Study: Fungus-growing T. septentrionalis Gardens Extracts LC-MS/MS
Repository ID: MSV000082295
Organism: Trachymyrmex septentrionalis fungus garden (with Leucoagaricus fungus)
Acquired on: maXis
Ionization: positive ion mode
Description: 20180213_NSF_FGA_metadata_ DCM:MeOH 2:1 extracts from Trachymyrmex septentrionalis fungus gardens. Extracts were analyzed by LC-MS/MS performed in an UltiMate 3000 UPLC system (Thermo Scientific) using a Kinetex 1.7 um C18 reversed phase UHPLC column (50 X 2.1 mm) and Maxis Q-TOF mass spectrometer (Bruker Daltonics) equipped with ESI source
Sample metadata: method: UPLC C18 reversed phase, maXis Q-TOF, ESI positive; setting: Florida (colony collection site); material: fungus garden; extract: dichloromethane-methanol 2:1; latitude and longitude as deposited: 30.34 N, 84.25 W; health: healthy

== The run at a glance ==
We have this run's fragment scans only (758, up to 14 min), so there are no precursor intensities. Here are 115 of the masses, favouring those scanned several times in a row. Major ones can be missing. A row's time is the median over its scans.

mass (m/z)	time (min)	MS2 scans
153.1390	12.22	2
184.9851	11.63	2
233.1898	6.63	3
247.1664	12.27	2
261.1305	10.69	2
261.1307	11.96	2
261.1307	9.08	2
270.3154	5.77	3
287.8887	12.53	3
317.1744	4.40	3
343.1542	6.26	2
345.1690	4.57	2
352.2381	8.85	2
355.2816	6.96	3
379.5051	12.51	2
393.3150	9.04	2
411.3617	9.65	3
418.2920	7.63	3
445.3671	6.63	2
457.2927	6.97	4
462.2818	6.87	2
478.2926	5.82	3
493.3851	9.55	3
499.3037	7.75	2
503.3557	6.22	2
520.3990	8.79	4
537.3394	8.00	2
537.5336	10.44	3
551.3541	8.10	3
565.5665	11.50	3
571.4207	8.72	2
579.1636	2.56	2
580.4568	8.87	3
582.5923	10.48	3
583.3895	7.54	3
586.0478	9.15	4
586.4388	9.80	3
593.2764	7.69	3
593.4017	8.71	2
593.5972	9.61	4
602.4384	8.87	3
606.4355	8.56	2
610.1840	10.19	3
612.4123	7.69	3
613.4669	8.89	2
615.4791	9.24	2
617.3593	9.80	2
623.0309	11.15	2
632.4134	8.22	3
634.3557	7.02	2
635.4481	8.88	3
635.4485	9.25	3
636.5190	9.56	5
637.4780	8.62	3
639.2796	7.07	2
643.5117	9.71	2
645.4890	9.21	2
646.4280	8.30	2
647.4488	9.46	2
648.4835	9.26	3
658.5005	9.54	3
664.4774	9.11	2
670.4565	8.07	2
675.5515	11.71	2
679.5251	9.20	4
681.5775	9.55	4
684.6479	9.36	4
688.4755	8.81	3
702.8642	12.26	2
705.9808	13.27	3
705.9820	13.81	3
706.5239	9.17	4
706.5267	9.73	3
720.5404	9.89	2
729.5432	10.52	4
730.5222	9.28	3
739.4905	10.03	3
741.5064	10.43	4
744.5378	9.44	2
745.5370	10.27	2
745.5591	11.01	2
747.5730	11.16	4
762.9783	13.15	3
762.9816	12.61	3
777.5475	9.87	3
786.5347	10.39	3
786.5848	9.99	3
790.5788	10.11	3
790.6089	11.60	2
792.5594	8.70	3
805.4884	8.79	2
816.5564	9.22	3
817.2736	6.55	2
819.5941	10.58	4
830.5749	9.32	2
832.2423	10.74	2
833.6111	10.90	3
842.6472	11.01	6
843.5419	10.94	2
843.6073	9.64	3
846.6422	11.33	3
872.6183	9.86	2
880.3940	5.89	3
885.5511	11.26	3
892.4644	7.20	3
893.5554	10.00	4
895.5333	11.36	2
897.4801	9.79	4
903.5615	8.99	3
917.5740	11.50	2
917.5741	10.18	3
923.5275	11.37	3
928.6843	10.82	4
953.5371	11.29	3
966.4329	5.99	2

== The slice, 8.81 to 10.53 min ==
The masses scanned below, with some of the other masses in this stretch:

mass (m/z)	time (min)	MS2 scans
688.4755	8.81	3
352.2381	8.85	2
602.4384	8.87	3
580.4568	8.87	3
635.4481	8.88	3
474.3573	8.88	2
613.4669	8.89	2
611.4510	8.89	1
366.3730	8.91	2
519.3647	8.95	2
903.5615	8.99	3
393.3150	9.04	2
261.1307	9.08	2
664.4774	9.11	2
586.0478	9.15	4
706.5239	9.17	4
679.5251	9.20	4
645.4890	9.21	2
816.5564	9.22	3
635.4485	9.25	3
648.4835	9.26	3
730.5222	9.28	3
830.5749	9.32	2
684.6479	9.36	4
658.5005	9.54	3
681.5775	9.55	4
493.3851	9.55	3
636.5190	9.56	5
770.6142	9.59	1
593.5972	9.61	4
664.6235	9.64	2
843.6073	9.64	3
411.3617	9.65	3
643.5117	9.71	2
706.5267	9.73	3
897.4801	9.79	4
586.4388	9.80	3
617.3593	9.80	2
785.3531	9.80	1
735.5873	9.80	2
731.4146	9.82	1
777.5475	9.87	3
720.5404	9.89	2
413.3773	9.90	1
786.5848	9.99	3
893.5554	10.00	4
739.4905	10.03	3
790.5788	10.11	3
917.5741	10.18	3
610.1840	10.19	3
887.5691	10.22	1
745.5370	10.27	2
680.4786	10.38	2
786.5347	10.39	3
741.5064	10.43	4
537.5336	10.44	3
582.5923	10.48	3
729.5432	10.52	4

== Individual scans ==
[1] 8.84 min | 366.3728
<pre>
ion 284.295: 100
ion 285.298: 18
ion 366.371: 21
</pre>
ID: A weak lead: FA 24:1 amide, C24H47NO, [M+H]+. A better scan would help confirm this. Estimated probability 0.67.
Peak formulas, by exact mass:
m/z 284.295 C18H38NO+ loss of C6H10
m/z 366.371 C24H48NO+ (precursor)

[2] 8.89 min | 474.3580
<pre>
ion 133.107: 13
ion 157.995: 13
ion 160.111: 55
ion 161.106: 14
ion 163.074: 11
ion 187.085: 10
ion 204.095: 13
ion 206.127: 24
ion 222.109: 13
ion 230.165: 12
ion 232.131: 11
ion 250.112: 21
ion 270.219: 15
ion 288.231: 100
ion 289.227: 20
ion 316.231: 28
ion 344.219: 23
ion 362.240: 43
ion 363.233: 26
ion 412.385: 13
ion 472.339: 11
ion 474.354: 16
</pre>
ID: Tentative composition C29H48NO4+.

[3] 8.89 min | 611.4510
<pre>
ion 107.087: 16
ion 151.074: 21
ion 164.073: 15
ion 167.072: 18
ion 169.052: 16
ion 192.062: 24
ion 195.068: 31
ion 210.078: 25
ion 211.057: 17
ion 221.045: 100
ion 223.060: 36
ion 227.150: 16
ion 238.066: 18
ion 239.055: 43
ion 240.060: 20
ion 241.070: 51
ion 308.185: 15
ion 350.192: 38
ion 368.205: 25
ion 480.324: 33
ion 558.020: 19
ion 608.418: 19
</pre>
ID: By mass alone: 107.087 C8H11+. No formula scored well. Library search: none.

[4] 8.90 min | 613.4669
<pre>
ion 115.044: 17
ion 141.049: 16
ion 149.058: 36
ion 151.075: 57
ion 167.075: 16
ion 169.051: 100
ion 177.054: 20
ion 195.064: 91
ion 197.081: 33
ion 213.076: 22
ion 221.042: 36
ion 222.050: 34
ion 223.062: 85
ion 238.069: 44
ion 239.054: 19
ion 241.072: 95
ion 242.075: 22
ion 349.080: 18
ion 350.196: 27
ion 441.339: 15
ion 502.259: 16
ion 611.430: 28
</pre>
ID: Tentative composition C35H65O8+.

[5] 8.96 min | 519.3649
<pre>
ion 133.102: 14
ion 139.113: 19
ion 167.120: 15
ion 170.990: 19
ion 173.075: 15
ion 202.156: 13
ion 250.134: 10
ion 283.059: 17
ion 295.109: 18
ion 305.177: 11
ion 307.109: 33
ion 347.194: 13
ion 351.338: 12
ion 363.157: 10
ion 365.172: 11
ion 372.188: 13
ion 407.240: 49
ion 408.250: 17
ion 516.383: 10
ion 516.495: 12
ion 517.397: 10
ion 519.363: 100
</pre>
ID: By mass alone: 139.113 C9H15O+, 133.102 C10H13+. No formula scored well. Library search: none.

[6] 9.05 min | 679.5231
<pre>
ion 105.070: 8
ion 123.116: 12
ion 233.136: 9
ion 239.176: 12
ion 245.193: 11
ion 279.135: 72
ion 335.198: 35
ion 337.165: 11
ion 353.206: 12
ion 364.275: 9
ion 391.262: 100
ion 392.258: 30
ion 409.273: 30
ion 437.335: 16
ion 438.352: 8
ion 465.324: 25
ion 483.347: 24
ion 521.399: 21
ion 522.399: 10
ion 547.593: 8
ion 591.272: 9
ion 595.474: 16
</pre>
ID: By mass alone: 105.070 C8H9+. No formula scored well. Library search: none.

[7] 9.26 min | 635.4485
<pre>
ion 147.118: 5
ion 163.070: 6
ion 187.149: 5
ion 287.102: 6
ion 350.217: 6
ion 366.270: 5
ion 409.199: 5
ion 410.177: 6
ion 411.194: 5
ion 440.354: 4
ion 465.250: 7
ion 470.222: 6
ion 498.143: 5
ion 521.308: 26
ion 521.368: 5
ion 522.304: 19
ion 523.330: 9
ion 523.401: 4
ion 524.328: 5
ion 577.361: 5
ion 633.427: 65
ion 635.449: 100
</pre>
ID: By mass alone: 147.118 C11H15+. No formula scored well. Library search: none.

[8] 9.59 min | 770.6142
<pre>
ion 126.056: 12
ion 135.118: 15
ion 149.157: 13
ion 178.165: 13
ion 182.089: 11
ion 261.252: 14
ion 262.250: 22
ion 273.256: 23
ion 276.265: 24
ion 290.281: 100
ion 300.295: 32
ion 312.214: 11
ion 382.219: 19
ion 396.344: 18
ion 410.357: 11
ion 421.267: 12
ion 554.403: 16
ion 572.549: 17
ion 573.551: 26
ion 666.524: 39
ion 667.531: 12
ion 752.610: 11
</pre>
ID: Tentative composition C44H84NO9+.

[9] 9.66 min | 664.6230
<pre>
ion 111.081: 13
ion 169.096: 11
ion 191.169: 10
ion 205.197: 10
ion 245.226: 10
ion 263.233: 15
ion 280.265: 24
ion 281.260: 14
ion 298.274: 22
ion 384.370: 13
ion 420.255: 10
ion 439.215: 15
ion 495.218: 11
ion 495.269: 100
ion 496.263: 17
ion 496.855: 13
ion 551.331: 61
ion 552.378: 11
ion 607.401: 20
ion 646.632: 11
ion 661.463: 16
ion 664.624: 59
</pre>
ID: Tentative composition C42H82NO4+. Much of the strong signal is not assigned to this ion.

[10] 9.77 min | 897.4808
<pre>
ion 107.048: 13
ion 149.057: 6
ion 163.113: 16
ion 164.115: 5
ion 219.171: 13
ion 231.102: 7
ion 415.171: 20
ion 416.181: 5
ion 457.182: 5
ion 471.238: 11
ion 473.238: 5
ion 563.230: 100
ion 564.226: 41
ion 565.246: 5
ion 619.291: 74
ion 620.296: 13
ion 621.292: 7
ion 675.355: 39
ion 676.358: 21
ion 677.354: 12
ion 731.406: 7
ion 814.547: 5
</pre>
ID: Tentative composition C53H69O12+. Estimated probability 0.57.
Peak formulas, by exact mass:
m/z 107.048 C7H7O+
m/z 163.113 C11H15O+
m/z 231.102 C14H15O3+
m/z 415.171 C30H23O2+
m/z 457.182 C32H25O3+
m/z 471.238 C27H35O7+
m/z 473.238 C23H37O10+
m/z 563.230 C32H35O9+
m/z 565.246 C32H37O9+
m/z 619.291 C36H43O9+
m/z 621.292 C32H45O12+
m/z 675.355 C40H51O9+
m/z 676.358 C40H52O9+•
m/z 677.354 C36H53O12+
Candidates for C53H68O12 [M+H]+, with the chance of each:
CC(C)(C)c1cc(CCC(=O)OCC(COC(=O)CCc2ccc(O)cc2)(COC(=O)CCc2ccc(O)cc2)COC(=O)CCc2cc(C(C)(C)C)c(O)c(C(C)(C)C)c2)ccc1O (in silico) 0.14
other 0.86

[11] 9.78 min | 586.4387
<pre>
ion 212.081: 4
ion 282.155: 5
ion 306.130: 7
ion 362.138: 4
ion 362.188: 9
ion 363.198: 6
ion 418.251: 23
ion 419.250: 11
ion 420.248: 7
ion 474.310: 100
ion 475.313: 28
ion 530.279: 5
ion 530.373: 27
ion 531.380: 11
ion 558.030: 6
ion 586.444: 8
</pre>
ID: Ion C36H61NO3P+, likely [M+H]+ of C36H60NO3P; structure open. Estimated probability 0.79. Class: Benzene and substituted derivatives.
Peak formulas, by exact mass:
m/z 362.188 C20H29NO3P+
m/z 418.251 C24H37NO3P+ loss of C12H24
m/z 474.310 C28H45NO3P+ loss of C8H16
m/z 530.373 C32H53NO3P+ loss of C4H8
m/z 531.380 C32H54NO3P+•
m/z 586.444 C36H61NO3P+ (precursor)
Candidates for C36H60NO3P [M+H]+, with the chance of each:
CCCCN(CCCC)P(=O)(Oc1ccc(C(C)(C)C)cc1C(C)(C)C)Oc1ccc(C(C)(C)C)cc1C(C)(C)C (in silico) 0.11
CC(C)(C)c1cc(C(C)(C)C)c(OP(N)(=O)Oc2c(C(C)(C)C)cc(C(C)(C)C)cc2C(C)(C)C)c(C(C)(C)C)c1 (in silico) 0.03
other 0.86

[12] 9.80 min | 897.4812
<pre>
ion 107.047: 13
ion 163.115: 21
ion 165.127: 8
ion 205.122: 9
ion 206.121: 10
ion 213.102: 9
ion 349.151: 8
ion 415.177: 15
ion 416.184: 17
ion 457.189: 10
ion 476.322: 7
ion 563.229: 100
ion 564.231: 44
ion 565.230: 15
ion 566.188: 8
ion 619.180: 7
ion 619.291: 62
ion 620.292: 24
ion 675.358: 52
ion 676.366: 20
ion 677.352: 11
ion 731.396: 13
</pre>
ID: Tentative composition C53H69O12+. Estimated probability 0.57.
Peak formulas, by exact mass:
m/z 165.127 C11H17O+
m/z 205.122 C13H17O2+
m/z 349.151 C15H25O9+
m/z 415.177 C23H27O7+
m/z 416.184 C23H28O7+•
m/z 457.189 C25H29O8+
m/z 563.229 C32H35O9+
m/z 565.230 C28H37O12+
m/z 619.180 C33H31O12+
m/z 619.291 C36H43O9+
m/z 675.358 C40H51O9+
m/z 676.366 C40H52O9+•
Candidates for C53H68O12 [M+H]+, with the chance of each:
CC(C)(C)c1cc(CCC(=O)OCC(COC(=O)CCc2ccc(O)cc2)(COC(=O)CCc2ccc(O)cc2)COC(=O)CCc2cc(C(C)(C)C)c(O)c(C(C)(C)C)c2)ccc1O (in silico) 0.14
other 0.86

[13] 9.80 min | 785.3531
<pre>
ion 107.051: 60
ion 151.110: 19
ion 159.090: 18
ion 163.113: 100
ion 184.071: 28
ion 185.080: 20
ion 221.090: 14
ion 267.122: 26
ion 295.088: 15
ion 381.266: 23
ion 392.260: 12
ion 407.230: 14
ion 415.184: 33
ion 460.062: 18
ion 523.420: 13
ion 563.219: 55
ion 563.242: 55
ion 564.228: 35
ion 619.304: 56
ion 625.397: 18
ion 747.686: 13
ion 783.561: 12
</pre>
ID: By mass alone: 163.113 C11H15O+. No formula scored well. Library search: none.

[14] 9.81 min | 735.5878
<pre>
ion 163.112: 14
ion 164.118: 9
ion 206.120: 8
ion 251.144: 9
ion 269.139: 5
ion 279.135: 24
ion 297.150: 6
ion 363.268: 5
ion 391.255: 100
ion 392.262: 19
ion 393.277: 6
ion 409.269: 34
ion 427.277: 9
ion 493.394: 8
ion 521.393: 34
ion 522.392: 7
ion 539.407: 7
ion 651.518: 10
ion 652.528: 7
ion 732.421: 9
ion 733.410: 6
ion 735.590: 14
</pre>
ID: Tentative composition C43H79N2O7+. Estimated probability 0.59.
Peak formulas, by exact mass:
m/z 163.112 C11H15O+
m/z 251.144 C18H19O+
m/z 269.139 C14H21O5+
m/z 279.135 C14H19N2O4+
m/z 297.150 C19H21O3+
m/z 363.268 C26H35O+
m/z 392.262 C19H38NO7+
m/z 409.269 C22H37N2O5+
m/z 521.393 C30H53N2O5+
m/z 539.407 C30H55N2O6+ loss of C13H24O
m/z 651.518 C39H71O7+ loss of C4H8N2
m/z 735.590 C43H79N2O7+ (precursor)

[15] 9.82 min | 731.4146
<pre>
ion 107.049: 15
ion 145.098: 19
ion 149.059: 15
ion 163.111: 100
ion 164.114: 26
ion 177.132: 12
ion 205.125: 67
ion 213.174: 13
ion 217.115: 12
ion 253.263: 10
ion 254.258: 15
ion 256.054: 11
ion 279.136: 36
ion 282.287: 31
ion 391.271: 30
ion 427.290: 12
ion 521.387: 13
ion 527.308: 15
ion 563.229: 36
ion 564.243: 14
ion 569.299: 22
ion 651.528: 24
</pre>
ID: Precursor ion composition C43H52FN8O2+; no structure assigned.
Peak formulas, by exact mass:
m/z 107.049 C7H7O+
m/z 145.098 C6H13N2O2+
m/z 205.125 C13H16FN+•
m/z 253.263 C16H33N2+
m/z 254.258 C15H32N3+
m/z 256.054 C13H7FN3O2+
m/z 391.271 C19H32FN8+
m/z 427.290 C25H36FN4O+
m/z 563.229 C31H28FN8O2+ loss of C12H24
m/z 564.243 C31H29FN8O2+•

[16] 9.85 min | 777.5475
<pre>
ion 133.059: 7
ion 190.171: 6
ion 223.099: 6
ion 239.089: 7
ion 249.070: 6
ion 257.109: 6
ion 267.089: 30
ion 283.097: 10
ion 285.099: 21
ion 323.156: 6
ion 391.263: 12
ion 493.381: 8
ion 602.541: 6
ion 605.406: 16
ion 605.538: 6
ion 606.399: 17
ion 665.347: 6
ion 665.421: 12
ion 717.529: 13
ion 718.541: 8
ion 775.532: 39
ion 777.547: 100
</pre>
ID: Precursor loses C2H4O2 to 717.529. No formula scored well. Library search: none.

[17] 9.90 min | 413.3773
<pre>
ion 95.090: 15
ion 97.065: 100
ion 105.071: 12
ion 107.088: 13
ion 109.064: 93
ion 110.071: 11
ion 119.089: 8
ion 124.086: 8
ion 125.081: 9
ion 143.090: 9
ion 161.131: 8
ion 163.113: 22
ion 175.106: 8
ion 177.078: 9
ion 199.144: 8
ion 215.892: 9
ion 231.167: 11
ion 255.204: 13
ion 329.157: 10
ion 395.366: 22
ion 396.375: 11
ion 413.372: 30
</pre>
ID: Composition C29H49O+; not identified further. Estimated probability 0.96. Class: Steroids and steroid derivatives.
Peak formulas, by exact mass:
m/z 97.065 C6H9O+
m/z 105.071 C8H9+
m/z 109.064 C7H9O+
m/z 163.113 C11H15O+
m/z 395.366 C29H47+ loss of H2O
m/z 396.375 C29H48+•
Candidates for C29H48O [M+H]+, with the chance of each:
CCC1CC2=CC(=O)CCC2(C)C2CCC3(C)C(C(C)CCCC(C)C)CCC3C12 0.13
CC(C)CCCC(C)C1CCC2C3C(CCC12C)C1(C)CCC(=O)C=C1CC3(C)C 0.09
CC(C)C(C)CCC(C)C1CCC2C3C(C)CC4=CC(=O)CCC4(C)C3CCC12C 0.05
other 0.73

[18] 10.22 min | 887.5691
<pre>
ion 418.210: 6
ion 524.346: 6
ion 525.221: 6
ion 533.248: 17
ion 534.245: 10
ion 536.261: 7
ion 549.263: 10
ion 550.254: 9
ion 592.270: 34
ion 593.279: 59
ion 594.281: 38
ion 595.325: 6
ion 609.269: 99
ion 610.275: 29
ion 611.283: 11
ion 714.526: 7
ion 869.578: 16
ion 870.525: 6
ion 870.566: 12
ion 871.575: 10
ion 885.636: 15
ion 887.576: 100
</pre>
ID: Tentative composition C55H75N4O6+. Estimated probability 0.57. Class: Tetrapyrroles and derivatives.
Peak formulas, by exact mass:
m/z 524.346 C31H46N3O4+
m/z 533.248 C30H35N3O6+•
m/z 549.263 C36H37O5+
m/z 592.270 C37H38NO6+
m/z 593.279 C35H37N4O5+
m/z 594.281 C37H40NO6+
m/z 609.269 C35H37N4O6+
m/z 610.275 C35H38N4O6+•
m/z 611.283 C35H39N4O6+
m/z 870.566 C55H74N4O5+•
m/z 887.576 C55H75N4O6+ (precursor)
Candidates for C55H74N4O6 [M+H]+, with the chance of each:
Bacteriochlorophyll B, CC=C1c2cc3[nH]c4c(c3C)C(=O)C(C(=O)OC)c4c3nc(cc4[nH]c(cc(n2)C1C)c(C(C)=O)c4C)C(C)C3CCC(=O)OCC=C(C)CCCC(C)CCCC(C)CCCC(C)C 0.17
C=Cc1c(=CO)c2cc3nc(c4c5nc(cc6[nH]c(cc1[nH]2)c(C)c6CC)=C(C)C5=C(O)C4C(=O)OC)C(CCC(=O)OCC=C(C)CCCC(C)CCCC(C)CCCC(C)C)C3C 0.03
C=Cc1c(C)c2cc3nc(c4c5[nH]c(cc6nc(cc1[nH]2)C(CO)=C6CC)c(C)c5C(O)=C4C(=O)OC)C(CCC(=O)OCC=C(C)CCCC(C)CCCC(C)CCCC(C)C)C3C 0.03
CCC1=C(C)c2cc3[nH]c(cc4nc(c5c6[nH]c(cc1n2)c(C)c6C(=O)C5C(=O)OC)C(CCC(=O)OCC=C(C)CCCC(C)CCCC(C)CCCC(C)C)C4C)c(C)c3C(C)=O 0.03
other 0.74

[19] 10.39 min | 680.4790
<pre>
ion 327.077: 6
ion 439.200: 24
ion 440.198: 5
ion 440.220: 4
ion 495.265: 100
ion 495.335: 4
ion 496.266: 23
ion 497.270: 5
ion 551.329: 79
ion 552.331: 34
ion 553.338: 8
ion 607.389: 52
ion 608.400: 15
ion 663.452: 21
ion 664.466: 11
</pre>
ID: [M+NH4]+ of C42H63O4P, probably Tris(2,4-di-tert-butylphenyl)phosphate, CC(C)(C)c1ccc(OP(=O)(Oc2ccc(C(C)(C)C)cc2C(C)(C)C)Oc2ccc(C(C)(C)C)cc2C(C)(C)C)c(C(C)(C)C)c1. Estimated probability 0.79. Class: Organic phosphoric acids and derivatives.
Peak formulas, by exact mass:
m/z 327.077 C18H16O4P+
m/z 439.200 C26H32O4P+
m/z 440.198 C25H31NO4P+
m/z 495.265 C30H40O4P+ loss of C12H27N
m/z 551.329 C34H48O4P+ loss of C8H19N
m/z 607.389 C38H56O4P+ loss of C4H11N
m/z 608.400 C38H57O4P+•
m/z 663.452 C42H64O4P+ loss of NH3
m/z 664.466 C42H65O4P+•
Candidates for C42H63O4P [M+NH4]+, with the chance of each:
Tris(2,4-di-tert-butylphenyl)phosphate, CC(C)(C)c1ccc(OP(=O)(Oc2ccc(C(C)(C)C)cc2C(C)(C)C)Oc2ccc(C(C)(C)C)cc2C(C)(C)C)c(C(C)(C)C)c1 0.79
other 0.21

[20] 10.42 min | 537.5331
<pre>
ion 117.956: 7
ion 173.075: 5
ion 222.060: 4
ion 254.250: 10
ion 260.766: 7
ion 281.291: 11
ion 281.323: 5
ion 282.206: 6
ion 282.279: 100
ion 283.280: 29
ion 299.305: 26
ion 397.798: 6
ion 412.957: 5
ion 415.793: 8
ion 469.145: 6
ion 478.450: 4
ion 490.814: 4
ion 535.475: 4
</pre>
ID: Ion C34H69N2O2+, likely [M+H]+ of C34H68N2O2; structure open. A better scan would help confirm this. Estimated probability 0.70.
Peak formulas, by exact mass:
m/z 254.250 C16H32NO+
m/z 282.279 C18H36NO+
m/z 299.305 C18H39N2O+
Candidates for C34H68N2O2 [M+H]+, with the chance of each:
N-[2-(hexadecanoylamino)ethyl]hexadecanamide, CCCCCCCCCCCCCCCC(=O)NCCNC(=O)CCCCCCCCCCCCCCC 0.27
other 0.73

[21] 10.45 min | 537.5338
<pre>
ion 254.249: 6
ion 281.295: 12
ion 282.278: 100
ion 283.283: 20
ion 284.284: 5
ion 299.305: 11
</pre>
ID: Tentatively N-[2-(hexadecanoylamino)ethyl]hexadecanamide, CCCCCCCCCCCCCCCC(=O)NCCNC(=O)CCCCCCCCCCCCCCC or a related isomer (C34H68N2O2, [M+H]+). Estimated probability 0.67. Class: Fatty Acyls.
Peak formulas, by exact mass:
m/z 254.249 C16H32NO+
m/z 281.295 C18H37N2+
m/z 282.278 C18H36NO+
m/z 299.305 C18H39N2O+

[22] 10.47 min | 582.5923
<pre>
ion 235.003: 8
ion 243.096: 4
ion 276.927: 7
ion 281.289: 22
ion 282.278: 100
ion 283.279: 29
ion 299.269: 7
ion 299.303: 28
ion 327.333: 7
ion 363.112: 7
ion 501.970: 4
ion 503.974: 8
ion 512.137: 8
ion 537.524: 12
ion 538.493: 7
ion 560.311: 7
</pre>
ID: Tentatively N-[2-(hexadecanoylamino)ethyl]octadecanamide, CCCCCCCCCCCCCCCCCC(=O)NCCNC(=O)CCCCCCCCCCCCCCC or a related isomer (C36H72N2O2, [M+NH4]+). A better scan would help confirm this. Estimated probability 0.67.
Peak formulas, by exact mass:
m/z 282.278 C18H36NO+
m/z 299.269 C17H35N2O2+

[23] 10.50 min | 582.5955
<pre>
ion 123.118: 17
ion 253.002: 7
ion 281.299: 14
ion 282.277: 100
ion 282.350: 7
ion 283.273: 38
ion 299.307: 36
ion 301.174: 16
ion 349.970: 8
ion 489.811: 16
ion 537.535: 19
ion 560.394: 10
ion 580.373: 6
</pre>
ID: Tentative composition C36H76N3O2+. A better scan would help confirm this. Estimated probability 0.59.
Peak formulas, by exact mass:
m/z 282.277 C18H36NO+
m/z 283.273 C17H35N2O+
m/z 299.307 C18H39N2O+
m/z 537.535 C34H69N2O2+ loss of C2H7N
Candidates for C36H72N2O2 [M+NH4]+, with the chance of each:
N-[2-(hexadecanoylamino)ethyl]octadecanamide, CCCCCCCCCCCCCCCCCC(=O)NCCNC(=O)CCCCCCCCCCCCCCC 0.38
other 0.62

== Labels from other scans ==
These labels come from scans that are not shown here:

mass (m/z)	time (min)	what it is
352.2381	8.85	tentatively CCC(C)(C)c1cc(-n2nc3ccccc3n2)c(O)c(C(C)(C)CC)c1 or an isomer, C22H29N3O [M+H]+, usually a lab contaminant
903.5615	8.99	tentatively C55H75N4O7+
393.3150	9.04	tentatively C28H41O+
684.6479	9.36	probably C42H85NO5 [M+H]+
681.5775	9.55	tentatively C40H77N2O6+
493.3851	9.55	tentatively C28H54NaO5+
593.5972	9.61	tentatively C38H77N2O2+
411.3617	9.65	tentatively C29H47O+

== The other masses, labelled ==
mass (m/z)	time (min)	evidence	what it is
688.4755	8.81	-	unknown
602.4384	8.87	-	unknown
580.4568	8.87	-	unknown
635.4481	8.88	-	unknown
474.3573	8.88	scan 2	tentatively C29H48NO4+
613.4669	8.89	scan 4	tentatively C35H65O8+
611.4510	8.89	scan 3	unknown
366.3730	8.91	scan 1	tentatively FA 24:1 amide, C24H47NO [M+H]+, usually a lab contaminant
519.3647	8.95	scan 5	unknown
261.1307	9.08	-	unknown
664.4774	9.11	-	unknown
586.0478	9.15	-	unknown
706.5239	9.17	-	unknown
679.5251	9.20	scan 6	unknown
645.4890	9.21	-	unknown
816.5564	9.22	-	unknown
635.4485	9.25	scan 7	unknown
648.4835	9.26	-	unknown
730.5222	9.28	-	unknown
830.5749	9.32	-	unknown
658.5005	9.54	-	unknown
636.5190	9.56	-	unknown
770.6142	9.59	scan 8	tentatively C44H84NO9+
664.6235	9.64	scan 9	tentatively C42H82NO4+ (the spectrum may be mixed)
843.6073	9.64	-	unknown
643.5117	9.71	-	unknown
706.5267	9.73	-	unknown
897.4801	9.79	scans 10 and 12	tentatively C53H69O12+
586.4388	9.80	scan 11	probably C36H60NO3P [M+H]+
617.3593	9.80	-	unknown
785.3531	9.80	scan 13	unknown
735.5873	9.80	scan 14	tentatively C43H79N2O7+
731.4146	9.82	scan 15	C43H52FN8O2+
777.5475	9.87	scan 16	unknown
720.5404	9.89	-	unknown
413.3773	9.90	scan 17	C29H49O+
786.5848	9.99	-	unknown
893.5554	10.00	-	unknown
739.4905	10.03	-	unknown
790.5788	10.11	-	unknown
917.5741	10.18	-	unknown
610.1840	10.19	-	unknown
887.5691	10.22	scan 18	tentatively C55H75N4O6+
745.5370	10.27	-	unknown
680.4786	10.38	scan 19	likely Tris(2,4-di-tert-butylphenyl)phosphate, C42H63O4P [M+NH4]+, usually a lab contaminant
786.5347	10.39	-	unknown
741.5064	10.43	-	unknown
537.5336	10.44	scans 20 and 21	tentatively N-[2-(hexadecanoylamino)ethyl]hexadecanamide or an isomer, C34H68N2O2 [M+H]+, usually a lab contaminant
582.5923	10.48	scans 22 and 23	tentatively N-[2-(hexadecanoylamino)ethyl]octadecanamide or an isomer, C36H72N2O2 [M+NH4]+, usually a lab contaminant
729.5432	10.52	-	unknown